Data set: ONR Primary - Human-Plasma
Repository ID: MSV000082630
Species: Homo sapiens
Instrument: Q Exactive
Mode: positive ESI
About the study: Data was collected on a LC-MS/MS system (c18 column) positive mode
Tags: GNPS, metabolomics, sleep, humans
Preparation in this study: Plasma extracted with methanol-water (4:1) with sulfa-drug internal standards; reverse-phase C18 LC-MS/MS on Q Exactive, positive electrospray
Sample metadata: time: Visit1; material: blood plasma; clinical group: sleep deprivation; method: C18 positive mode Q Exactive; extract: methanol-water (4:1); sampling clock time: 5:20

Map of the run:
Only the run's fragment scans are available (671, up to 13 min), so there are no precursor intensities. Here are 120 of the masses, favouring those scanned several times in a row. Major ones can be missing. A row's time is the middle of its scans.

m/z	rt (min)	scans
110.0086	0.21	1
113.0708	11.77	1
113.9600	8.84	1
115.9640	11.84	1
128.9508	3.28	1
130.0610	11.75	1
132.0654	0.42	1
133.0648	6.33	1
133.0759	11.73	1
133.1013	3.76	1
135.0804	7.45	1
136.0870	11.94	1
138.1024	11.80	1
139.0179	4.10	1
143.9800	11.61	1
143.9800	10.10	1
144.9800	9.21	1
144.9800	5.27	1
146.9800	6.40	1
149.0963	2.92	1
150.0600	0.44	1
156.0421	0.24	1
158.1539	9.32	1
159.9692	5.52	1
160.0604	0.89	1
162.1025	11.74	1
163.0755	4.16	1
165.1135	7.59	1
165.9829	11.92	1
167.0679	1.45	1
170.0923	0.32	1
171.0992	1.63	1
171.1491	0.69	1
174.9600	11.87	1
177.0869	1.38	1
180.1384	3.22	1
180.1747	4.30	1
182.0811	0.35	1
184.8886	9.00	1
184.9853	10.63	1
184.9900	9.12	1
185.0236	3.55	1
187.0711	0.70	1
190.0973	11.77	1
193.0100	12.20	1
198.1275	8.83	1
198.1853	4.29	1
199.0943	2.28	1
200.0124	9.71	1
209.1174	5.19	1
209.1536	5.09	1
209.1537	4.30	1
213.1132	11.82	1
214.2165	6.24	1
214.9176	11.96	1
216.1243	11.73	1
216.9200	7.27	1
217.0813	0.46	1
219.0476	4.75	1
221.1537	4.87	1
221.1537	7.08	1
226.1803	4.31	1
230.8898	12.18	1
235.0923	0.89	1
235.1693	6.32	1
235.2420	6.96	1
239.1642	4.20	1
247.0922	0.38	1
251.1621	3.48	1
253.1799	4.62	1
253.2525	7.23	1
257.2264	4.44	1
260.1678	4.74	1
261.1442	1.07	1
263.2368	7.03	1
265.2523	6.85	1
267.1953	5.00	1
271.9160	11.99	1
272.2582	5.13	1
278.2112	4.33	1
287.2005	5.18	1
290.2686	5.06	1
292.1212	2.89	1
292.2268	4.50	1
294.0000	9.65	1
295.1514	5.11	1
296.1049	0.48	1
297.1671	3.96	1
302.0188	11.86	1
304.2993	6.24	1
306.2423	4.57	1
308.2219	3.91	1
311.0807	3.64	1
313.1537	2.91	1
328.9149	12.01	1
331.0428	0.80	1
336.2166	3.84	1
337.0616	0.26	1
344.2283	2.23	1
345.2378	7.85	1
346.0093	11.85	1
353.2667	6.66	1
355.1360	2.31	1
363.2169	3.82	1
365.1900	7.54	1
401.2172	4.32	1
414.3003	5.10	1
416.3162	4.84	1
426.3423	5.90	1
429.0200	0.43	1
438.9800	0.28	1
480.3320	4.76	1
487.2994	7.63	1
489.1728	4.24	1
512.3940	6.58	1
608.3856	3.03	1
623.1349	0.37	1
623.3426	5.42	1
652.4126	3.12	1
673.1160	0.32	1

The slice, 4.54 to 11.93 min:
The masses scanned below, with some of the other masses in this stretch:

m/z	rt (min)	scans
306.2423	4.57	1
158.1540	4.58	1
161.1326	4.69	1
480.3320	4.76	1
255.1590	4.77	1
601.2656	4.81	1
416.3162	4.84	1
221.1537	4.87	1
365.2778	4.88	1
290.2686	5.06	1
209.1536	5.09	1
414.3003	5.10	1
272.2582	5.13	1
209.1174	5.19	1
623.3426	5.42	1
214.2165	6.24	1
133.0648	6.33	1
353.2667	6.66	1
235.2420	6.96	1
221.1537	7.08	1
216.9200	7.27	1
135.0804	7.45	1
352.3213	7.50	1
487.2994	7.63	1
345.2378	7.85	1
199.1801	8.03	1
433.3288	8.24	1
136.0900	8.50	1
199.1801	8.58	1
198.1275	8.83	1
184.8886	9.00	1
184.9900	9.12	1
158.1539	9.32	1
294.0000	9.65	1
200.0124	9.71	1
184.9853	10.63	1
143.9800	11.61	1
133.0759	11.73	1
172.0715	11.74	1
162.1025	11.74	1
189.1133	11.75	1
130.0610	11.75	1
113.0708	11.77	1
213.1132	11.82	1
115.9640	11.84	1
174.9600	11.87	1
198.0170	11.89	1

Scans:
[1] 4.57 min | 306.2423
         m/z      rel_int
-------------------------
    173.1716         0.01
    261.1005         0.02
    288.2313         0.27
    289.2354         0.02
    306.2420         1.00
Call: The ion is C19H32NO2+.
Peak formulas, by exact mass: 306.2420 C19H32NO2+ (precursor); 288.2313 C19H30NO+ loss of H2O

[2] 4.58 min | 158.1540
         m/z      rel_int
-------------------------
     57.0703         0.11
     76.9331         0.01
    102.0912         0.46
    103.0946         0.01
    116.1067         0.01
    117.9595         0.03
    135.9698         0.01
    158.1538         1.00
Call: Ion C9H20NO+, likely [M+H]+ of C9H19NO; structure open.
Peak formulas, by exact mass: 158.1538 C9H20NO+ (precursor); 102.0912 C5H12NO+ loss of C4H8; 57.0703 C4H9+ loss of C5H11NO

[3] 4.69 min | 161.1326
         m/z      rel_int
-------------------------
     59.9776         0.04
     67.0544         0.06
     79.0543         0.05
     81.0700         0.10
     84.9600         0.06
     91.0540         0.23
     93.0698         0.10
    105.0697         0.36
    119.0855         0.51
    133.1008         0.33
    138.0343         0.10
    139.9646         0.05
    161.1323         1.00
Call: The ion is C12H17+.
Peak formulas, by exact mass: 161.1323 C12H17+ (precursor); 133.1008 C10H13+ loss of C2H4; 119.0855 C9H11+ loss of C3H6; 105.0697 C8H9+ loss of C4H8; 93.0698 C7H9+ loss of C5H8; 91.0540 C7H7+ loss of C5H10; 81.0700 C6H9+ loss of C6H8; 79.0543 C6H7+ loss of C6H10; 67.0544 C5H7+ loss of C7H10

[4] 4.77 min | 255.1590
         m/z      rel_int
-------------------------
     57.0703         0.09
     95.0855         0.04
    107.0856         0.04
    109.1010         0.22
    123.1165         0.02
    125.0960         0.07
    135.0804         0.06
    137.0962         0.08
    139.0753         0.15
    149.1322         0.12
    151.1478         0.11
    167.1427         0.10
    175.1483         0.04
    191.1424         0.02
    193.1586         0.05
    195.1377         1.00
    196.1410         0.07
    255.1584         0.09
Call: Ion C14H23O4+, likely [M+H]+ of C14H22O4; structure open.
Peak formulas, by exact mass: 255.1584 C14H23O4+ (precursor); 195.1377 C12H19O2+ loss of C2H4O2; 193.1586 C13H21O+ loss of CH2O3; 167.1427 C11H19O+ loss of C3H4O3; 151.1478 C11H19+ loss of C3H4O4; 149.1322 C11H17+ loss of C3H6O4; 139.0753 C8H11O2+ loss of C6H12O2; 137.0962 C9H13O+ loss of C5H10O3; 135.0804 C9H11O+ loss of C5H12O3; 125.0960 C8H13O+ loss of C6H10O3; 109.1010 C8H13+ loss of C6H10O4; 95.0855 C7H11+ loss of C7H12O4; 57.0703 C4H9+ loss of C10H14O4

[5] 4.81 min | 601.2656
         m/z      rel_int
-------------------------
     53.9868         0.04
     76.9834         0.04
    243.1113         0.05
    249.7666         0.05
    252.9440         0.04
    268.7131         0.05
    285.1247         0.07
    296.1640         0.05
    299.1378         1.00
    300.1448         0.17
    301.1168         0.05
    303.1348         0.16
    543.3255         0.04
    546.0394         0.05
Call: Ion C33H37N4O7+, likely [M+H]+ of C33H36N4O7; structure open. Class: Tetrapyrroles and derivatives.
Peak formulas, by exact mass: 303.1348 C16H19N2O4+; 300.1448 C14H22NO6+; 299.1378 C17H19N2O3+; 296.1640 C19H22NO2+

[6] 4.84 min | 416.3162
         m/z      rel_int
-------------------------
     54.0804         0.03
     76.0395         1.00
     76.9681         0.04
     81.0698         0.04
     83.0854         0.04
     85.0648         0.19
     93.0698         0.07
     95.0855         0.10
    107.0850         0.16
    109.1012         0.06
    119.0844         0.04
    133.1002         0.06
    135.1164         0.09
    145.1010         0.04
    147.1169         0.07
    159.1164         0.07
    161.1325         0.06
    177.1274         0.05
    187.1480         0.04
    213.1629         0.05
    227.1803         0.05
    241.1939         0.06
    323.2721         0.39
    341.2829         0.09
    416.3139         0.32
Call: The ion is C26H42NO3+. Class: Steroids and steroid derivatives.
Peak formulas, by exact mass: 416.3139 C26H42NO3+ (precursor); 341.2829 C24H37O+ loss of C2H5NO2; 323.2721 C24H35+ loss of C2H7NO3; 213.1629 C16H21+; 187.1480 C14H19+; 177.1274 C12H17O+; 161.1325 C12H17+; 159.1164 C12H15+; 147.1169 C11H15+; 145.1010 C11H13+; 135.1164 C10H15+; 133.1002 C10H13+; 109.1012 C8H13+; 107.0850 C8H11+; 95.0855 C7H11+; 93.0698 C7H9+; 85.0648 C5H9O+; 83.0854 C6H11+; 81.0698 C6H9+; 76.0395 C2H6NO2+

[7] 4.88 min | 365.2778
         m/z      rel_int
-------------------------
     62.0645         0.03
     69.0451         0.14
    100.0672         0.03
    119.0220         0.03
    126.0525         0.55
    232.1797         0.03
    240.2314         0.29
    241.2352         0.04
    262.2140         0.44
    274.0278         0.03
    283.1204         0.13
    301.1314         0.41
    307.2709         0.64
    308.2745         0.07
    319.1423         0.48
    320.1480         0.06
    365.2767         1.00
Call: [M+Na]+ of C19H38N2O3: Lauramidopropyl betaine, CCCCCCCCCCCC(=O)NCCC[N+](C)(C)CC(=O)[O-], or an isomer much like it.
Peak formulas, by exact mass: 365.2767 C19H38N2NaO3+ (precursor); 307.2709 C17H36N2NaO+ loss of C2H2O2; 262.2140 C15H29NNaO+ loss of C4H9NO2; 240.2314 C15H30NO+ loss of C4H8NNaO2; 126.0525 C4H9NNaO2+; 69.0451 C3H5N2+

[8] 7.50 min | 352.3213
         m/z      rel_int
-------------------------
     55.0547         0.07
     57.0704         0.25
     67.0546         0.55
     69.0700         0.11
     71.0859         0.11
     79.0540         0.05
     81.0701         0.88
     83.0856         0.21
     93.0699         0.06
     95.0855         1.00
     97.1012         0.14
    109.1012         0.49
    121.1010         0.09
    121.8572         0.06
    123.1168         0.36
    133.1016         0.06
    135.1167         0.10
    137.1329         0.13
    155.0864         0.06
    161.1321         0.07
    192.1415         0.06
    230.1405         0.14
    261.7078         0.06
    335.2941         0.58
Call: Tentatively the lipid FA 22:3 (C22H38O2, [M+NH4]+).
Peak formulas, by exact mass: 335.2941 C22H39O2+ loss of NH3; 161.1321 C12H17+; 137.1329 C10H17+; 135.1167 C10H15+; 133.1016 C10H13+; 123.1168 C9H15+; 121.1010 C9H13+; 109.1012 C8H13+; 97.1012 C7H13+; 95.0855 C7H11+; 93.0699 C7H9+; 83.0856 C6H11+; 81.0701 C6H9+; 79.0540 C6H7+; 71.0859 C5H11+; 69.0700 C5H9+; 67.0546 C5H7+; 57.0704 C4H9+; 55.0547 C4H7+

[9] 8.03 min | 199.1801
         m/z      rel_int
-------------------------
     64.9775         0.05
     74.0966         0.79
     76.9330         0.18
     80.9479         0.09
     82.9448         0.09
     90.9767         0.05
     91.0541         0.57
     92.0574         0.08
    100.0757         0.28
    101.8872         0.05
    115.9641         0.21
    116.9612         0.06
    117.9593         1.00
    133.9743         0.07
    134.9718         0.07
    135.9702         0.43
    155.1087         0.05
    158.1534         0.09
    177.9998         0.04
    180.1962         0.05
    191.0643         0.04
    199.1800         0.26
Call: Ion formula probably C11H23N2O+. A better scan would help confirm this.

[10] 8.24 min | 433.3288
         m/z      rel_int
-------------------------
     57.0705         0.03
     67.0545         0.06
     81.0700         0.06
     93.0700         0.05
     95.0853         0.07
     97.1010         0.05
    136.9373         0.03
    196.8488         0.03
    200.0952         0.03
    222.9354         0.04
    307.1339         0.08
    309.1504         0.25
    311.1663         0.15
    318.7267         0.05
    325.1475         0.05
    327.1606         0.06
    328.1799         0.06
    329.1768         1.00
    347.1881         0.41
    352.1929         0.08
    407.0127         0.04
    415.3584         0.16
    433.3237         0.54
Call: Fragments with one fitting formula: 95.0853 C7H11+, 93.0700 C7H9+, 81.0700 C6H9+, 67.0545 C5H7+.

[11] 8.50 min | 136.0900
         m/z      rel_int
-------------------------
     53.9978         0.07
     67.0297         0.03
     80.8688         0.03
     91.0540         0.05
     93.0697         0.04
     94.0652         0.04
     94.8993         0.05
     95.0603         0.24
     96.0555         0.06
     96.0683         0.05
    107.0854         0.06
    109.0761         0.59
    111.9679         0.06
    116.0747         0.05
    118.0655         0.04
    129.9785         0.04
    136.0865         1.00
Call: Fragments with one fitting formula: 107.0854 C8H11+, 93.0697 C7H9+, 91.0540 C7H7+.

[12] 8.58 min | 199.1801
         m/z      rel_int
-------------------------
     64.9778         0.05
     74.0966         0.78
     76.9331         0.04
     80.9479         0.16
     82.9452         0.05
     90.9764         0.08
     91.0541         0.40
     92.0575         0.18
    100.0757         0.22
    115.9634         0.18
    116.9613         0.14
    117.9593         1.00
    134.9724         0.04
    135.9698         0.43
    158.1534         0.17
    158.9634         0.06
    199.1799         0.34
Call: The ion is C11H23N2O+. A better scan would help confirm this. Much of the strong signal is not assigned to this ion.

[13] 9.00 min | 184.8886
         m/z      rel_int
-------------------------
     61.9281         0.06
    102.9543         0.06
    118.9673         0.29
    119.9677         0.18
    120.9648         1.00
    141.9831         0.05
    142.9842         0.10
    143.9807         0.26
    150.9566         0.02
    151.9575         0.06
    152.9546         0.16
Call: Likely inorganic or metal-containing ion.

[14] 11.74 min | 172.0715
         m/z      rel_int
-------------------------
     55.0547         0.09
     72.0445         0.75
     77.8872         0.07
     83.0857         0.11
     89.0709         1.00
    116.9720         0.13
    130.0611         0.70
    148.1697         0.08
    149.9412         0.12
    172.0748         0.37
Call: Ion formula probably C6H10N3O3+.
Peak formulas, by exact mass: 130.0611 C4H8N3O2+ loss of C2H2O; 89.0709 C3H9N2O+ loss of C3HNO2; 72.0445 C3H6NO+ loss of C3H4N2O2; 55.0547 C4H7+ loss of C2H3N3O3

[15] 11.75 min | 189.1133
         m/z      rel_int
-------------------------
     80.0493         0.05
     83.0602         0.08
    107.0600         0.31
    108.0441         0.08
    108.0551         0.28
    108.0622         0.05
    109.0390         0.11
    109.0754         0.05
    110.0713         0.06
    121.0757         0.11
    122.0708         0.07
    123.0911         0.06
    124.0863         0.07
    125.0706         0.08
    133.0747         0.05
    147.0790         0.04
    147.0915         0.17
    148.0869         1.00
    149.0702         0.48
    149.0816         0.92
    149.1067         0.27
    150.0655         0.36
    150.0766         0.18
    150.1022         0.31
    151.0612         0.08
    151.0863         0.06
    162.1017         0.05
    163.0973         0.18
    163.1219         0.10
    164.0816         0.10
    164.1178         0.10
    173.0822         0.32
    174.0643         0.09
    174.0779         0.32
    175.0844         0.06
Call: The ion is C10H13N4+. A better scan would help confirm this.
Peak formulas, by exact mass: 173.0822 C9H9N4+ loss of CH4; 163.0973 C8H11N4+ loss of C2H2; 162.1017 C9H12N3+ loss of HCN; 150.1022 C8H12N3+ loss of C2HN; 149.1067 C9H13N2+ loss of CN2; 149.0816 C7H9N4+ loss of C3H4; 148.0869 C8H10N3+ loss of C2H3N; 147.0915 C9H11N2+ loss of CH2N2; 124.0863 C6H10N3+ loss of C4H3N; 123.0911 C7H11N2+ loss of C3H2N2; 122.0708 C6H8N3+ loss of C4H5N; 121.0757 C7H9N2+ loss of C3H4N2; 110.0713 C5H8N3+ loss of C5H5N; 109.0754 C6H9N2+ loss of C4H4N2; 108.0551 C5H6N3+ loss of C5H7N; 107.0600 C6H7N2+ loss of C4H6N2; 83.0602 C4H7N2+ loss of C6H6N2; 80.0493 C5H6N+ loss of C5H7N3

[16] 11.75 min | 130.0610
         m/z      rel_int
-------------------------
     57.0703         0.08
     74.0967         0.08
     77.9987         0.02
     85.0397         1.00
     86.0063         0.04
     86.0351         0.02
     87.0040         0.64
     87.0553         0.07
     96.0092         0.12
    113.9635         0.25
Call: Ion C4H8N3O2+, likely [M+H]+ of C4H7N3O2; structure open.

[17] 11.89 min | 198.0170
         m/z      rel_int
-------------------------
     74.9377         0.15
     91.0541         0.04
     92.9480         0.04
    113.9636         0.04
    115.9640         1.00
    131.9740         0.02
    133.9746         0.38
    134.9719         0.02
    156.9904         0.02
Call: Likely inorganic or metal-containing ion.

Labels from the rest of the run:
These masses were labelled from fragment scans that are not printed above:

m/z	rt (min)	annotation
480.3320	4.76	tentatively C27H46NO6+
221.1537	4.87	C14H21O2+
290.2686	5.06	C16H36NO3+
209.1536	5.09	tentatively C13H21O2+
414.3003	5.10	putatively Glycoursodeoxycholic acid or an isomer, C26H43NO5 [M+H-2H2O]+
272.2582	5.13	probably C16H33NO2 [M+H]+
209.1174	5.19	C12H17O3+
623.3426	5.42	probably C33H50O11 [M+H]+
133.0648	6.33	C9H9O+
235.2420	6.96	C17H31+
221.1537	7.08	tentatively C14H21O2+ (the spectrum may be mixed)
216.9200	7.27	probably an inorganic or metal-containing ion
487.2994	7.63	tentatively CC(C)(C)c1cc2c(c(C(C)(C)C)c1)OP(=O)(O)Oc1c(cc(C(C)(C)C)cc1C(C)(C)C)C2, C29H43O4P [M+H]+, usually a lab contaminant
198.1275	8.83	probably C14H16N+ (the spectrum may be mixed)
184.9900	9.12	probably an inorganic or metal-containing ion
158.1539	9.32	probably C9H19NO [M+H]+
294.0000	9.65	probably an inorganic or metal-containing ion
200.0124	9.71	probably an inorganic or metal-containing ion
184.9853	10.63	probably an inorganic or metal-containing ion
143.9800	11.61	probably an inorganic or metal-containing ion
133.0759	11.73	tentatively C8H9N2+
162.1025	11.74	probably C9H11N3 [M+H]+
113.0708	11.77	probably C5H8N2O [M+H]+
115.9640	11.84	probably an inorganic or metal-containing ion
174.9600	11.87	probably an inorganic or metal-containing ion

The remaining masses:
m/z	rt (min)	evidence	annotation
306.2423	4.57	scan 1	C19H32NO2+
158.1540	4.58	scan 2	probably C9H19NO [M+H]+
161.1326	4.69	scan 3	C12H17+
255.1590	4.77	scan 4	probably C14H22O4 [M+H]+
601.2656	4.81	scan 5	probably C33H36N4O7 [M+H]+
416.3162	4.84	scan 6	C26H42NO3+
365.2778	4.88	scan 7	Lauramidopropyl betaine or an isomer, C19H38N2O3 [M+Na]+, usually a lab contaminant
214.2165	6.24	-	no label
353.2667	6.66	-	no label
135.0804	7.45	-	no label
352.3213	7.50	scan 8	tentatively FA 22:3, C22H38O2 [M+NH4]+
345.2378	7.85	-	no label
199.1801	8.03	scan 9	tentatively C11H23N2O+
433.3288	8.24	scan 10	no label
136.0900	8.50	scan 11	no label
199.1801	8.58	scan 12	probably C11H23N2O+ (the spectrum may be mixed)
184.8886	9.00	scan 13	probably an inorganic or metal-containing ion
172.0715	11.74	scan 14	tentatively C6H10N3O3+
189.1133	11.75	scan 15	probably C10H13N4+
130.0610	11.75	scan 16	probably C4H7N3O2 [M+H]+
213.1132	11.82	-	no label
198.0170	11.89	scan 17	probably an inorganic or metal-containing ion